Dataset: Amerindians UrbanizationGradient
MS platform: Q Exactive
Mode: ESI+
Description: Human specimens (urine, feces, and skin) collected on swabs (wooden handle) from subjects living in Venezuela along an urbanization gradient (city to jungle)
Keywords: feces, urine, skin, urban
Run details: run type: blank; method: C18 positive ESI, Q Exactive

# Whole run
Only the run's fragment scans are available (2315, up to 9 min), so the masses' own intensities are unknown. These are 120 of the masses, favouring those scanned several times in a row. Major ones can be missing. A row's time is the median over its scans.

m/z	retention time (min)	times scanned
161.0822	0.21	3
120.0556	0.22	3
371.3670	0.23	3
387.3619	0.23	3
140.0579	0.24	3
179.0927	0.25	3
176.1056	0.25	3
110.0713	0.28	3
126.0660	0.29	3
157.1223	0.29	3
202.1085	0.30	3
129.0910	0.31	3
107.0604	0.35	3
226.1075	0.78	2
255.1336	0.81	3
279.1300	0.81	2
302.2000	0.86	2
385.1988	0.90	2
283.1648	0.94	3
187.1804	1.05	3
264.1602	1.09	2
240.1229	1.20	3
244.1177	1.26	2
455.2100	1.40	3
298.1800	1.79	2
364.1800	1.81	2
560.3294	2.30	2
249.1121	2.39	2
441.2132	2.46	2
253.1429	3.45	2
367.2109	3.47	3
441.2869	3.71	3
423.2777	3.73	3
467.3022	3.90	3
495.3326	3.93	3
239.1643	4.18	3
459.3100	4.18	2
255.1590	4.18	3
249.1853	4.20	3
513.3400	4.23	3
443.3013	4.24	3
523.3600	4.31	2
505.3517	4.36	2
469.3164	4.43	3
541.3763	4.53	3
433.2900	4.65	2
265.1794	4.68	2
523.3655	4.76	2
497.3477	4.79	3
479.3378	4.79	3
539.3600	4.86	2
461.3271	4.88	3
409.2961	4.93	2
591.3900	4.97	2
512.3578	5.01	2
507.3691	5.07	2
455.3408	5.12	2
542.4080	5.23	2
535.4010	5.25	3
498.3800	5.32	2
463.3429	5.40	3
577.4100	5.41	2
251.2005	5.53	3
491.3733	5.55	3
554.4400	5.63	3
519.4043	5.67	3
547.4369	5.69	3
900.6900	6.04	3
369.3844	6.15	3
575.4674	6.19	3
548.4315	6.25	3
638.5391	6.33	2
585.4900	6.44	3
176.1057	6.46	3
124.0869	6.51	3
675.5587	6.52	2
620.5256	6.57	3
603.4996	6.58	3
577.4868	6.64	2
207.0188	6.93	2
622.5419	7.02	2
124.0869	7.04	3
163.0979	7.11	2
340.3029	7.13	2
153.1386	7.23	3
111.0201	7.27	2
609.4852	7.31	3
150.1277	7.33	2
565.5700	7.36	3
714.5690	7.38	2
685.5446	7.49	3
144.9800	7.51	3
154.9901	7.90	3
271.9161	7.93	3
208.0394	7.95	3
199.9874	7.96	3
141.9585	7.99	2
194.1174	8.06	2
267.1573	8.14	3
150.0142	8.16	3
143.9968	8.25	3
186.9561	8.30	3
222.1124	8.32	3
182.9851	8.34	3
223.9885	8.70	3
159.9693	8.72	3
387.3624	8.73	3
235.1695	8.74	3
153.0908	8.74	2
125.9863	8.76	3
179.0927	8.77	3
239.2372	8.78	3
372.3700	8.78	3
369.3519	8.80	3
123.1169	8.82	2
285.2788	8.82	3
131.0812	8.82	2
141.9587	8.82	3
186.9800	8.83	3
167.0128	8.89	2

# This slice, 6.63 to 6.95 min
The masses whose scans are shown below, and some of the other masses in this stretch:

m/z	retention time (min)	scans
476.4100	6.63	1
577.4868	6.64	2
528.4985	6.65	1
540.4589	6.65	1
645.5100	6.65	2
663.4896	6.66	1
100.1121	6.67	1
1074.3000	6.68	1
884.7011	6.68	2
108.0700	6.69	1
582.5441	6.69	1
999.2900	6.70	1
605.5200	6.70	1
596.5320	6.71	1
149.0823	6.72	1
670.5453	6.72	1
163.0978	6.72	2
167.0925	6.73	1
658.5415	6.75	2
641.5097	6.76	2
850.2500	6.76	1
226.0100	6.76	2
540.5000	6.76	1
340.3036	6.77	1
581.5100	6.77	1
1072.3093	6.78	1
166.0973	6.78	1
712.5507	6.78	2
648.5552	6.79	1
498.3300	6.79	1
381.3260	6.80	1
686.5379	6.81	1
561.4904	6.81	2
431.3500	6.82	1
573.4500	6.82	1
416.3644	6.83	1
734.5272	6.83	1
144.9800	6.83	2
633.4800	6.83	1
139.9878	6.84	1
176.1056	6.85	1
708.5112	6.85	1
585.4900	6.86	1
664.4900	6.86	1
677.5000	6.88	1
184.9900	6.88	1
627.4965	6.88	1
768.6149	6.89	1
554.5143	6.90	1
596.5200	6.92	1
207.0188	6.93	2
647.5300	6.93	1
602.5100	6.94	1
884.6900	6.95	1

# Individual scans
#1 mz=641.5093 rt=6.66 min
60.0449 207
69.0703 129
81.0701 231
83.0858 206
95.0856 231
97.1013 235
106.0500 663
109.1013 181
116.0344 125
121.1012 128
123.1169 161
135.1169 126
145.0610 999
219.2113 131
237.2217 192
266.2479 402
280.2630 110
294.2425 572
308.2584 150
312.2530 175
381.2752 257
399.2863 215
Ion C36H69N2O7+, likely [M+H]+ of C36H68N2O7; structure open. Confidence 0.98. Likely class: Carboxylic acids and derivatives.
Possible structures for C36H68N2O7 [M+H]+ (probability): 10% CC(C)CCCCCCCCCCCC(=O)OC(CCCCCCCCCCC(C)C)CC(=O)NCC(=O)NC(CO)C(=O)O | 8% Topostin D (D640), CCCCCCCCCCCCCC(CC(=O)NCC(=O)NC(CO)C(=O)O)OC(=O)CCCCCCCCCCCC(C)C | 82% other
Peak formulas, by exact mass: 60.0449 = C2H6NO+ | 69.0703 = C5H9+ | 81.0701 = C6H9+ | 83.0858 = C6H11+ | 95.0856 = C7H11+ | 97.1013 = C7H13+ | 106.0500 = C3H8NO3+ | 109.1013 = C8H13+ | 116.0344 = C4H6NO3+ | 123.1169 = C9H15+ | 135.1169 = C10H15+ | 145.0610 = C5H9N2O3+ | 219.2113 = C16H27+ | 237.2217 = C16H29O+ | 266.2479 = C17H32NO+ | 280.2630 = C18H34NO+ | 294.2425 = C18H32NO2+ | 308.2584 = C19H34NO2+ | 312.2530 = C18H34NO3+ | 381.2752 = C21H37N2O4+ | 399.2863 = C21H39N2O5+

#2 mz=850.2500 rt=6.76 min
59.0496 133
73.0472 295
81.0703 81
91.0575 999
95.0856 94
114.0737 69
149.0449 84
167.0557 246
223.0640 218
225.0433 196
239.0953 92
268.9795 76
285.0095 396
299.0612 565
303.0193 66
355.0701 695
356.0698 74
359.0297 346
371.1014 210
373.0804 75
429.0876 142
Likely siloxane background ion. Confidence 0.95.

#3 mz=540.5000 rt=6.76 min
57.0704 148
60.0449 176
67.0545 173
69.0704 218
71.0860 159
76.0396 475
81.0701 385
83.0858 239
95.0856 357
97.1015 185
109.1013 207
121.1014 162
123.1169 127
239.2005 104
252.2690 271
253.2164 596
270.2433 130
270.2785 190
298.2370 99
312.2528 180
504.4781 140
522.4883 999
Tentative composition C33H66NO4+. A better scan would help confirm this. Confidence 0.89.
Peak formulas, by exact mass: 57.0704 = C4H9+ | 60.0449 = C2H6NO+ | 67.0545 = C5H7+ | 69.0704 = C5H9+ | 71.0860 = C5H11+ | 76.0396 = C2H6NO2+ | 81.0701 = C6H9+ | 83.0858 = C6H11+ | 95.0856 = C7H11+ | 97.1015 = C7H13+ | 109.1013 = C8H13+ | 123.1169 = C9H15+ | 239.2005 = C15H27O2+ | 252.2690 = C17H34N+ | 253.2164 = C16H29O2+ | 270.2433 = C16H32NO2+ | 270.2785 = C17H36NO+ | 298.2370 = C17H32NO3+ | 312.2528 = C18H34NO3+ | 504.4781 = C33H62NO2+ loss of 2 H2O | 522.4883 = C33H64NO3+ loss of H2O

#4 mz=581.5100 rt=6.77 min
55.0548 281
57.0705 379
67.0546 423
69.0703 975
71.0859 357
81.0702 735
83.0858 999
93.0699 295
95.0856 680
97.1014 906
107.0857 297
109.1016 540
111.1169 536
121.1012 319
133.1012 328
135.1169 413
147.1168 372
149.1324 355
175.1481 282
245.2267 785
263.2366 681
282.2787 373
Tentative composition C36H69O5+. Confidence 0.72.
Possible structures for C36H68O5 [M+H]+ (probability): 16% 12-(12-hydroxyoctadecanoyloxy)octadec-9-enoic acid, CCCCCCC(O)CCCCCCCCCCC(=O)OC(CC=CCCCCCCCC(=O)O)CCCCCC | 7% [(Z,12R)-12-hydroxyoctadec-9-enoyl] 12-hydroxyoctadecanoate, CCCCCCC(O)CC=CCCCCCCCC(=O)OC(=O)CCCCCCCCCCC(O)CCCCCC | 77% other
Peak formulas, by exact mass: 55.0548 = C4H7+ | 57.0705 = C4H9+ | 67.0546 = C5H7+ | 69.0703 = C5H9+ | 71.0859 = C5H11+ | 81.0702 = C6H9+ | 83.0858 = C6H11+ | 93.0699 = C7H9+ | 95.0856 = C7H11+ | 97.1014 = C7H13+ | 107.0857 = C8H11+ | 109.1016 = C8H13+ | 111.1169 = C8H15+ | 135.1169 = C10H15+ | 147.1168 = C11H15+ | 149.1324 = C11H17+ | 175.1481 = C13H19+ | 245.2267 = C18H29+ | 263.2366 = C18H31O+

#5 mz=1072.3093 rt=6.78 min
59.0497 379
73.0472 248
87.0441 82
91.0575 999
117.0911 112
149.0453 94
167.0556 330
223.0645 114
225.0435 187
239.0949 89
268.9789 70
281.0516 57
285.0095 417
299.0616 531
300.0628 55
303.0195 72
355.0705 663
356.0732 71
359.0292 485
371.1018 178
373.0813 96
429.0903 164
Likely siloxane background ion. Confidence 0.95.

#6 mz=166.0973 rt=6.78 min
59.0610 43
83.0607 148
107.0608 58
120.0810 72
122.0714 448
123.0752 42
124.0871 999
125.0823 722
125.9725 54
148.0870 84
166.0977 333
Ion C8H12N3O+, likely [M+H]+ of C8H11N3O; structure open. Confidence 0.87.
Possible structures for C8H11N3O [M+H]+ (probability): 5% N-[(2-methylpyrimidin-4-yl)methyl]acetamide, CC(=O)NCc1ccnc(C)n1 | 5% CC(=O)Cc1cnc(C)nc1N (in silico) | 3% Cc1ncc(CCC=O)c(N)n1 (in silico) | 87% other
Peak formulas, by exact mass: 59.0610 = C2H7N2+ | 83.0607 = C4H7N2+ loss of C4H5NO | 107.0608 = C6H7N2+ loss of C2H5NO | 122.0714 = C6H8N3+ loss of C2H4O | 124.0871 = C6H10N3+ loss of C2H2O | 148.0870 = C8H10N3+ loss of H2O | 166.0977 = C8H12N3O+ (precursor)

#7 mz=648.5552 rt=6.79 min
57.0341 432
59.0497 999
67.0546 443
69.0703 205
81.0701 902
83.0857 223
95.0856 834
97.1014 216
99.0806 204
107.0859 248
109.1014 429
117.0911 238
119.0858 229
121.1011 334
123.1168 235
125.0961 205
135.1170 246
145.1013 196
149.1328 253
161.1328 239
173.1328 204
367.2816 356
Tentative composition C40H74NO5+. Confidence 0.74.
Peak formulas, by exact mass: 57.0341 = C3H5O+ | 59.0497 = C3H7O+ | 67.0546 = C5H7+ | 69.0703 = C5H9+ | 81.0701 = C6H9+ | 83.0857 = C6H11+ | 95.0856 = C7H11+ | 97.1014 = C7H13+ | 99.0806 = C6H11O+ | 107.0859 = C8H11+ | 109.1014 = C8H13+ | 117.0911 = C6H13O2+ | 119.0858 = C9H11+ | 123.1168 = C9H15+ | 125.0961 = C8H13O+ | 135.1170 = C10H15+ | 145.1013 = C11H13+ | 149.1328 = C11H17+ | 161.1328 = C12H17+ | 173.1328 = C13H17+

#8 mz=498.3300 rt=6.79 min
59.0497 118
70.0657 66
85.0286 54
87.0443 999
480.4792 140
Tentative composition C23H48NO10+. A better scan would help confirm this. Confidence 0.72.
Possible structures for C23H44O10 [M+NH4]+ (probability): 11% CC(COC(C)COC(C)COC(C)COC(C)COC(C)COC(C)COC=O)OC=O (in silico) | 89% other
Peak formulas, by exact mass: 59.0497 = C3H7O+ | 85.0286 = C4H5O2+ | 87.0443 = C4H7O2+

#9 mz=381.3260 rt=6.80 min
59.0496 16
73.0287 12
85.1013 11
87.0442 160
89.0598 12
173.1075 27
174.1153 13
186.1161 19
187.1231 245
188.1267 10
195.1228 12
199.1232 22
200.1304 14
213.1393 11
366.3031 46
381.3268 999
By mass alone: 173.1075 C11H13N2+, 87.0442 C4H7O2+, 59.0496 C3H7O+.

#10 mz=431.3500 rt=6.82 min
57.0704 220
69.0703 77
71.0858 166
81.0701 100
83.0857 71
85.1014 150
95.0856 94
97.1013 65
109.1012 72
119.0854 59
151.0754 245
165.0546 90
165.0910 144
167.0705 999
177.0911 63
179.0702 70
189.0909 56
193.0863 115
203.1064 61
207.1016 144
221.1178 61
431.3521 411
Ion C28H47O3+, likely [M+H]+ of C28H46O3; structure open. Confidence 0.76. Likely class: Prenol lipids.
Possible structures for C28H46O3 [M+H]+ (probability): 25% CC(=CCC1=C(O)C(C)=C(C)C(=O)C1=O)CCCC(C)CCCC(C)CCCC(C)C | 19% CC1=C(C)C2=C(CCC(C)(CCCC(C)CCCC(C)CCCC(C)C)O2)C(=O)C1=O | 3% 2-hexadecyl-2,7,8-trimethyl-3,4-dihydrochromene-5,6-dione, CCCCCCCCCCCCCCCCC1(C)CCC2=C(O1)C(C)=C(C)C(=O)C2=O | 53% other
Peak formulas, by exact mass: 57.0704 = C4H9+ | 69.0703 = C5H9+ | 71.0858 = C5H11+ | 81.0701 = C6H9+ | 83.0857 = C6H11+ | 85.1014 = C6H13+ | 95.0856 = C7H11+ | 97.1013 = C7H13+ | 109.1012 = C8H13+ | 119.0854 = C9H11+ | 151.0754 = C9H11O2+ | 165.0546 = C9H9O3+ | 165.0910 = C10H13O2+ | 167.0705 = C9H11O3+ | 177.0911 = C11H13O2+ | 179.0702 = C10H11O3+ | 189.0909 = C12H13O2+ | 193.0863 = C11H13O3+ | 203.1064 = C13H15O2+ | 207.1016 = C12H15O3+ | 221.1178 = C13H17O3+ | 431.3521 = C28H47O3+ (precursor)

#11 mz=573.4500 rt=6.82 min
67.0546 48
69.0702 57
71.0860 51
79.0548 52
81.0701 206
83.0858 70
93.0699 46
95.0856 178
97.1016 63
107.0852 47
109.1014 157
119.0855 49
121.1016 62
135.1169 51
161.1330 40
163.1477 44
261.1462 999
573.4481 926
By mass alone: 135.1169 C10H15+, 109.1014 C8H13+, 97.1016 C7H13+, 95.0856 C7H11+, 83.0858 C6H11+, 81.0701 C6H9+, 79.0548 C6H7+, 71.0860 C5H11+, 69.0702 C5H9+. Tentative formulas, best first: C31H61N2O7+ 0.27.

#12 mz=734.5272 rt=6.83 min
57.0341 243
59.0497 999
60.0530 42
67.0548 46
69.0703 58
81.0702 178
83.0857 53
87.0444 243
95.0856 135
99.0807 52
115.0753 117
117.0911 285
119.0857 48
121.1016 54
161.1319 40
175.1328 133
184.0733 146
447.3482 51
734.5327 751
Tentative composition C44H73NNaO6+. Another ion of the same compound would help confirm this. Confidence 0.60.
Peak formulas, by exact mass: 57.0341 = C3H5O+ | 59.0497 = C3H7O+ | 67.0548 = C5H7+ | 69.0703 = C5H9+ | 81.0702 = C6H9+ | 83.0857 = C6H11+ | 87.0444 = C4H7O2+ | 95.0856 = C7H11+ | 99.0807 = C6H11O+ | 115.0753 = C6H11O2+ | 117.0911 = C6H13O2+ | 119.0857 = C9H11+ | 161.1319 = C12H17+ | 175.1328 = C9H19O3+ | 447.3482 = C28H47O4+ | 734.5327 = C44H73NNaO6+ (precursor)

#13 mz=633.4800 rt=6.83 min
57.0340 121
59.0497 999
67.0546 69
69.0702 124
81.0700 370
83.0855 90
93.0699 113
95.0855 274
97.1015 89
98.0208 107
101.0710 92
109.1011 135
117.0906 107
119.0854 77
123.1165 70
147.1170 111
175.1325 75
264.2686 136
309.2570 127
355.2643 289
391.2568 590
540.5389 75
By mass alone: 147.1170 C11H15+, 123.1165 C9H15+, 119.0854 C9H11+, 109.1011 C8H13+, 101.0710 C4H9N2O+, 97.1015 C7H13+, 95.0855 C7H11+, 93.0699 C7H9+, 83.0855 C6H11+, 81.0700 C6H9+, 69.0702 C5H9+, 67.0546 C5H7+, 59.0497 C3H7O+, 57.0340 C3H5O+.

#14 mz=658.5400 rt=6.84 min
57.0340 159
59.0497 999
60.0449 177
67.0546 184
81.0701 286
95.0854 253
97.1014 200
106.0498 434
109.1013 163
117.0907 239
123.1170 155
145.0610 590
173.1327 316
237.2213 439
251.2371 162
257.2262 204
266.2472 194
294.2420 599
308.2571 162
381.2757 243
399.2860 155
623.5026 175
Tentatively CCCCCCCCCCCCCCCCCCC(=O)OC(CCCCC)CCCCCC(=O)NCC(=O)NC(CO)C(=O)O or a related isomer (C36H68N2O7, [M+NH4]+). Confidence 0.52. Likely class: Carboxylic acids and derivatives.
Peak formulas, by exact mass: 57.0340 = C3H5O+ | 59.0497 = C3H7O+ | 60.0449 = C2H6NO+ | 67.0546 = C5H7+ | 81.0701 = C6H9+ | 95.0854 = C7H11+ | 97.1014 = C7H13+ | 106.0498 = C3H8NO3+ | 109.1013 = C8H13+ | 117.0907 = C6H13O2+ | 123.1170 = C9H15+ | 145.0610 = C5H9N2O3+ | 173.1327 = C13H17+ | 237.2213 = C16H29O+ | 251.2371 = C17H31O+ | 257.2262 = C19H29+ | 266.2472 = C17H32NO+ | 294.2420 = C18H32NO2+ | 308.2571 = C19H34NO2+ | 399.2860 = C21H39N2O5+ | 623.5026 = C36H67N2O6+ loss of H2O + NH3

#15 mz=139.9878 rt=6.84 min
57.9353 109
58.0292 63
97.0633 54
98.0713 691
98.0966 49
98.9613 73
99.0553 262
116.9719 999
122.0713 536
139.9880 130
Likely inorganic or metal-containing ion. A better scan would help confirm this. Confidence 0.78.

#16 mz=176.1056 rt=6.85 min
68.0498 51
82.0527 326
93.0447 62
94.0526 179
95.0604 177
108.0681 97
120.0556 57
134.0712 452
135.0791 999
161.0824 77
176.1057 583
Tentative composition C9H15NNaO+. Another ion of the same compound would help confirm this. Confidence 0.86.
Peak formulas, by exact mass: 68.0498 = C4H6N+ | 135.0791 = C7H12NaO+ loss of C2H3N | 176.1057 = C9H15NNaO+ (precursor)

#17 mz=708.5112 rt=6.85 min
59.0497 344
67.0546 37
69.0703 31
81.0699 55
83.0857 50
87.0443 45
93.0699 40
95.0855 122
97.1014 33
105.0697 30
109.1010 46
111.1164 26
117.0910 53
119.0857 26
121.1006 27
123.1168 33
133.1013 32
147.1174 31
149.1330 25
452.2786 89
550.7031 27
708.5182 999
By mass alone: 149.1330 C11H17+, 147.1174 C11H15+, 123.1168 C9H15+, 119.0857 C9H11+, 111.1164 C8H15+, 109.1010 C8H13+, 105.0697 C8H9+, 97.1014 C7H13+, 95.0855 C7H11+, 93.0699 C7H9+, 87.0443 C4H7O2+, 83.0857 C6H11+, 81.0699 C6H9+, 69.0703 C5H9+, 67.0546 C5H7+, 59.0497 C3H7O+.

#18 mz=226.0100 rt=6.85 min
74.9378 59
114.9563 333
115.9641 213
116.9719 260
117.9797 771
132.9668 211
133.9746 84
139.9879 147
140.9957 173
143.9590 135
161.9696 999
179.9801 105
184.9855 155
Likely inorganic or metal-containing ion. Confidence 0.80.

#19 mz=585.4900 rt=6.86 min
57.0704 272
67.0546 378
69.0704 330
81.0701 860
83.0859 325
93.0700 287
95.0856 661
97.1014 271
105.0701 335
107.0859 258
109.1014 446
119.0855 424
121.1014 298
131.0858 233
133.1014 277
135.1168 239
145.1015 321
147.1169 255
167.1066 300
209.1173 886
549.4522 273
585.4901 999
Tentative composition C38H65O4+. A better scan would help confirm this. Confidence 0.75.
Peak formulas, by exact mass: 57.0704 = C4H9+ | 67.0546 = C5H7+ | 69.0704 = C5H9+ | 81.0701 = C6H9+ | 83.0859 = C6H11+ | 93.0700 = C7H9+ | 95.0856 = C7H11+ | 97.1014 = C7H13+ | 105.0701 = C8H9+ | 107.0859 = C8H11+ | 109.1014 = C8H13+ | 119.0855 = C9H11+ | 131.0858 = C10H11+ | 135.1168 = C10H15+ | 145.1015 = C11H13+ | 147.1169 = C11H15+ | 167.1066 = C10H15O2+ | 209.1173 = C12H17O3+ | 585.4901 = C38H65O4+ (precursor)

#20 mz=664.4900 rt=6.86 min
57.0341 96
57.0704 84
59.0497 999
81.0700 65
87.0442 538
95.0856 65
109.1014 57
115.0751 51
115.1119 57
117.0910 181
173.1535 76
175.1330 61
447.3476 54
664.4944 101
Tentative formulas, best first: C35H71NO8P+ 0.62; C37H66N3O7+ 0.09. If right, neutral C35H70NO8P, [M+H]+. Assuming C35H71NO8P+: fragments: 175.1330 C9H19O3+, 173.1535 C10H21O2+, 117.0910 C6H13O2+, 115.1119 C7H15O+, 115.0751 C6H11O2+, 109.1014 C8H13+, 95.0856 C7H11+, 87.0442 C4H7O2+, 81.0700 C6H9+, 59.0497 C3H7O+, 57.0704 C4H9+, 57.0341 C3H5O+.

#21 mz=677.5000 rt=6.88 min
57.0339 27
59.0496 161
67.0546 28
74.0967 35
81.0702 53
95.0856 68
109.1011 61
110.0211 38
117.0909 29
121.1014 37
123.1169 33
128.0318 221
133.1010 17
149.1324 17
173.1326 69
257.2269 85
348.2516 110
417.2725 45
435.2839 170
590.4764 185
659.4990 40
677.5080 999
By mass alone: 173.1326 C13H17+, 149.1324 C11H17+, 123.1169 C9H15+, 109.1011 C8H13+, 95.0856 C7H11+, 81.0702 C6H9+, 74.0967 C4H12N+, 67.0546 C5H7+, 59.0496 C3H7O+, 57.0339 C3H5O+.

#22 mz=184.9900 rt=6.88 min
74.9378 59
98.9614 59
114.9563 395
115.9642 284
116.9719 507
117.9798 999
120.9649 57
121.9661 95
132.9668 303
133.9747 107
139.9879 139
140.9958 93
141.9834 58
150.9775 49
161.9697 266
Likely inorganic or metal-containing ion. Confidence 0.80.

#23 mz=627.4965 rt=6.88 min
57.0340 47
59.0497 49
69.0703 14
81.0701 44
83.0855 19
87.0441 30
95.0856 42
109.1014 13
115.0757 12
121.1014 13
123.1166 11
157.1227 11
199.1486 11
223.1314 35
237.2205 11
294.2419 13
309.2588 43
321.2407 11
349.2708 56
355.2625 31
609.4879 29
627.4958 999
Tentative composition C38H68NaO5+.
Peak formulas, by exact mass: 57.0340 = C3H5O+ | 59.0497 = C3H7O+ | 69.0703 = C5H9+ | 81.0701 = C6H9+ | 83.0855 = C6H11+ | 87.0441 = C4H7O2+ | 95.0856 = C7H11+ | 109.1014 = C8H13+ | 115.0757 = C6H11O2+ | 123.1166 = C9H15+ | 157.1227 = C9H17O2+ | 199.1486 = C15H19+ | 223.1314 = C11H20NaO3+ | 309.2588 = C23H33+ | 349.2708 = C20H38NaO3+ | 355.2625 = C22H36NaO2+ | 609.4879 = C38H66NaO4+ loss of H2O | 627.4958 = C38H68NaO5+ (precursor)

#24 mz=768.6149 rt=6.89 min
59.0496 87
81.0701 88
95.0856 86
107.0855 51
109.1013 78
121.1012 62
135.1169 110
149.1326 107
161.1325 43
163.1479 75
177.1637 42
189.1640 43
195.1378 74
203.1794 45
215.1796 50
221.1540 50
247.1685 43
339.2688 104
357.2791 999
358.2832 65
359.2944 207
Tentatively CC(CCC(=O)O)C1CCC2C3CCC4CC(OC(=O)CCC(C)C5CCC6C7C(O)CC8CC(O)CCC8(C)C7CCC56C)CCC4(C)C3CCC12C or a related isomer (C48H78O6, [M+NH4]+). Confidence 0.52.
Possible structures for C48H78O6 [M+NH4]+ (probability): 6% CC(CCC(=O)O)C1CCC2C3CCC4CC(OC(=O)CCC(C)C5CCC6C7C(O)CC8CC(O)CCC8(C)C7CCC56C)CCC4(C)C3CCC12C | 5% CC(CCC(=O)O)C1CCC2C3CCC4CC(OC(=O)CCC(C)C5CCC6C7CC(O)C8CC(O)CCC8(C)C7CCC56C)CCC4(C)C3CCC12C | 4% CC(CCC(=O)OC1CCC2(C)C(C1)CC(O)C1C2CCC2(C)C(C(C)CCC(=O)O)CCC12)C1CCC2C3C(O)CC4CCCCC4(C)C3CCC12C | 85% other
Peak formulas, by exact mass: 59.0496 = C3H7O+ | 81.0701 = C6H9+ | 95.0856 = C7H11+ | 107.0855 = C8H11+ | 109.1013 = C8H13+ | 135.1169 = C10H15+ | 149.1326 = C11H17+ | 161.1325 = C12H17+ | 163.1479 = C12H19+ | 177.1637 = C13H21+ | 189.1640 = C14H21+ | 195.1378 = C12H19O2+ | 203.1794 = C15H23+ | 215.1796 = C16H23+ | 221.1540 = C14H21O2+ | 247.1685 = C16H23O2+ | 339.2688 = C24H35O+ | 357.2791 = C24H37O2+ | 359.2944 = C24H39O2+

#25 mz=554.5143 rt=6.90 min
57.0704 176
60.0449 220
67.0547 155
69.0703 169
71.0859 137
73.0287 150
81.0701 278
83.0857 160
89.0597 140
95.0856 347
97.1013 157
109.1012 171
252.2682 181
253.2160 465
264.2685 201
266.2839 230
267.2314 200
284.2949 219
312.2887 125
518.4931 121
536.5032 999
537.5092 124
Tentative composition C34H68NO4+. A better scan would help confirm this. Confidence 0.78.
Peak formulas, by exact mass: 57.0704 = C4H9+ | 60.0449 = C2H6NO+ | 67.0547 = C5H7+ | 69.0703 = C5H9+ | 71.0859 = C5H11+ | 73.0287 = C3H5O2+ | 81.0701 = C6H9+ | 83.0857 = C6H11+ | 95.0856 = C7H11+ | 97.1013 = C7H13+ | 109.1012 = C8H13+ | 252.2682 = C17H34N+ | 253.2160 = C16H29O2+ | 264.2685 = C18H34N+ | 266.2839 = C18H36N+ | 267.2314 = C17H31O2+ | 284.2949 = C18H38NO+ | 312.2887 = C19H38NO2+ | 518.4931 = C34H64NO2+ loss of 2 H2O | 536.5032 = C34H66NO3+ loss of H2O

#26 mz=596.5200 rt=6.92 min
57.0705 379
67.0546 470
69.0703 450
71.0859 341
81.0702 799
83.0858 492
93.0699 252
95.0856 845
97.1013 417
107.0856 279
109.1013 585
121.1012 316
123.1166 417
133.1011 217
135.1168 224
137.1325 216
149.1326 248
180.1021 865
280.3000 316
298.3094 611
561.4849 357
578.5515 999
Losses from the precursor: H2O + NH3 to 561.4849. By mass alone: 149.1326 C11H17+, 137.1325 C10H17+, 135.1168 C10H15+, 123.1166 C9H15+, 109.1013 C8H13+, 107.0856 C8H11+, 97.1013 C7H13+, 95.0856 C7H11+, 93.0699 C7H9+, 83.0858 C6H11+, 81.0702 C6H9+, 71.0859 C5H11+, 69.0703 C5H9+, 67.0546 C5H7+, 57.0705 C4H9+.

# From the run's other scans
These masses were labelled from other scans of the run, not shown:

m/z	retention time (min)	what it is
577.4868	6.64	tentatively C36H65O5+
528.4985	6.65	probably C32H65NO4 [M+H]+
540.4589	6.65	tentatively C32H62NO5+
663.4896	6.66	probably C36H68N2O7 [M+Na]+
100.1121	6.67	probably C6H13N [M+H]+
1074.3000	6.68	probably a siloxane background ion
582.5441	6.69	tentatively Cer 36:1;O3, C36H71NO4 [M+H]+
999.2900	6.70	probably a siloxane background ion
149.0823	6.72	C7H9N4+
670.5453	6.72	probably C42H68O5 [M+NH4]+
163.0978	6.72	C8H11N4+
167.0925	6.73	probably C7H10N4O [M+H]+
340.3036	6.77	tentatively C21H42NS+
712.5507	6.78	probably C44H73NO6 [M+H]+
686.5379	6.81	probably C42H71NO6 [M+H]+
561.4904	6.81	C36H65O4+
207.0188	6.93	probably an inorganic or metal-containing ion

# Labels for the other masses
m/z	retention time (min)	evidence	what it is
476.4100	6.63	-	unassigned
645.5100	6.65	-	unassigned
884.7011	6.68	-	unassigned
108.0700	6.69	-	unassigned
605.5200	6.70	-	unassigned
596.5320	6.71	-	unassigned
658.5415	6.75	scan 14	tentatively CCCCCCCCCCCCCCCCCCC(=O)OC(CCCCC)CCCCCC(=O)NCC(=O)NC(CO)C(=O)O or an isomer, C36H68N2O7 [M+NH4]+
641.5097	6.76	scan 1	probably C36H68N2O7 [M+H]+
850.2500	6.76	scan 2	probably a siloxane background ion
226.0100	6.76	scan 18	probably an inorganic or metal-containing ion
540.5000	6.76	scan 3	tentatively C33H66NO4+
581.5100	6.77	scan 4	tentatively C36H69O5+
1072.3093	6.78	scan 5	probably a siloxane background ion
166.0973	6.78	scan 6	probably C8H11N3O [M+H]+
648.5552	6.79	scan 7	tentatively C40H74NO5+
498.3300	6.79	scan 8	tentatively C23H48NO10+
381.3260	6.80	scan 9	unassigned
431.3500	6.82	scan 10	probably C28H46O3 [M+H]+
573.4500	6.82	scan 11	unassigned
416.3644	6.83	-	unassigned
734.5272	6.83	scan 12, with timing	probably [M+Na]+ of the molecule that gives 712.5507 (C44H73NO6)
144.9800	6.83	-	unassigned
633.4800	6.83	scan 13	unassigned
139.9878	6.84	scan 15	probably an inorganic or metal-containing ion
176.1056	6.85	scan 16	tentatively C9H15NNaO+
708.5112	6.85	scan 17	unassigned
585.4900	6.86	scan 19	tentatively C38H65O4+
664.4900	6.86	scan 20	unassigned
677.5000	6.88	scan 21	unassigned
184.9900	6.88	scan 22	probably an inorganic or metal-containing ion
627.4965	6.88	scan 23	tentatively C38H68NaO5+
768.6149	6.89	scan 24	tentatively CC(CCC(=O)O)C1CCC2C3CCC4CC(OC(=O)CCC(C)C5CCC6C7C(O)CC8CC(O)CCC8(C)C7CCC56C)CCC4(C)C3CCC12C or an isomer, C48H78O6 [M+NH4]+
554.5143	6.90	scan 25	tentatively C34H68NO4+
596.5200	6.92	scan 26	unassigned
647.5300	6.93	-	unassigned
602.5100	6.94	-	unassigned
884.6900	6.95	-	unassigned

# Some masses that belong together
- At 6.78 min, 2 masses probably come from one molecule, C44H73NO6: 712.5507 [M+H]+ and 734.5272 [M+Na]+.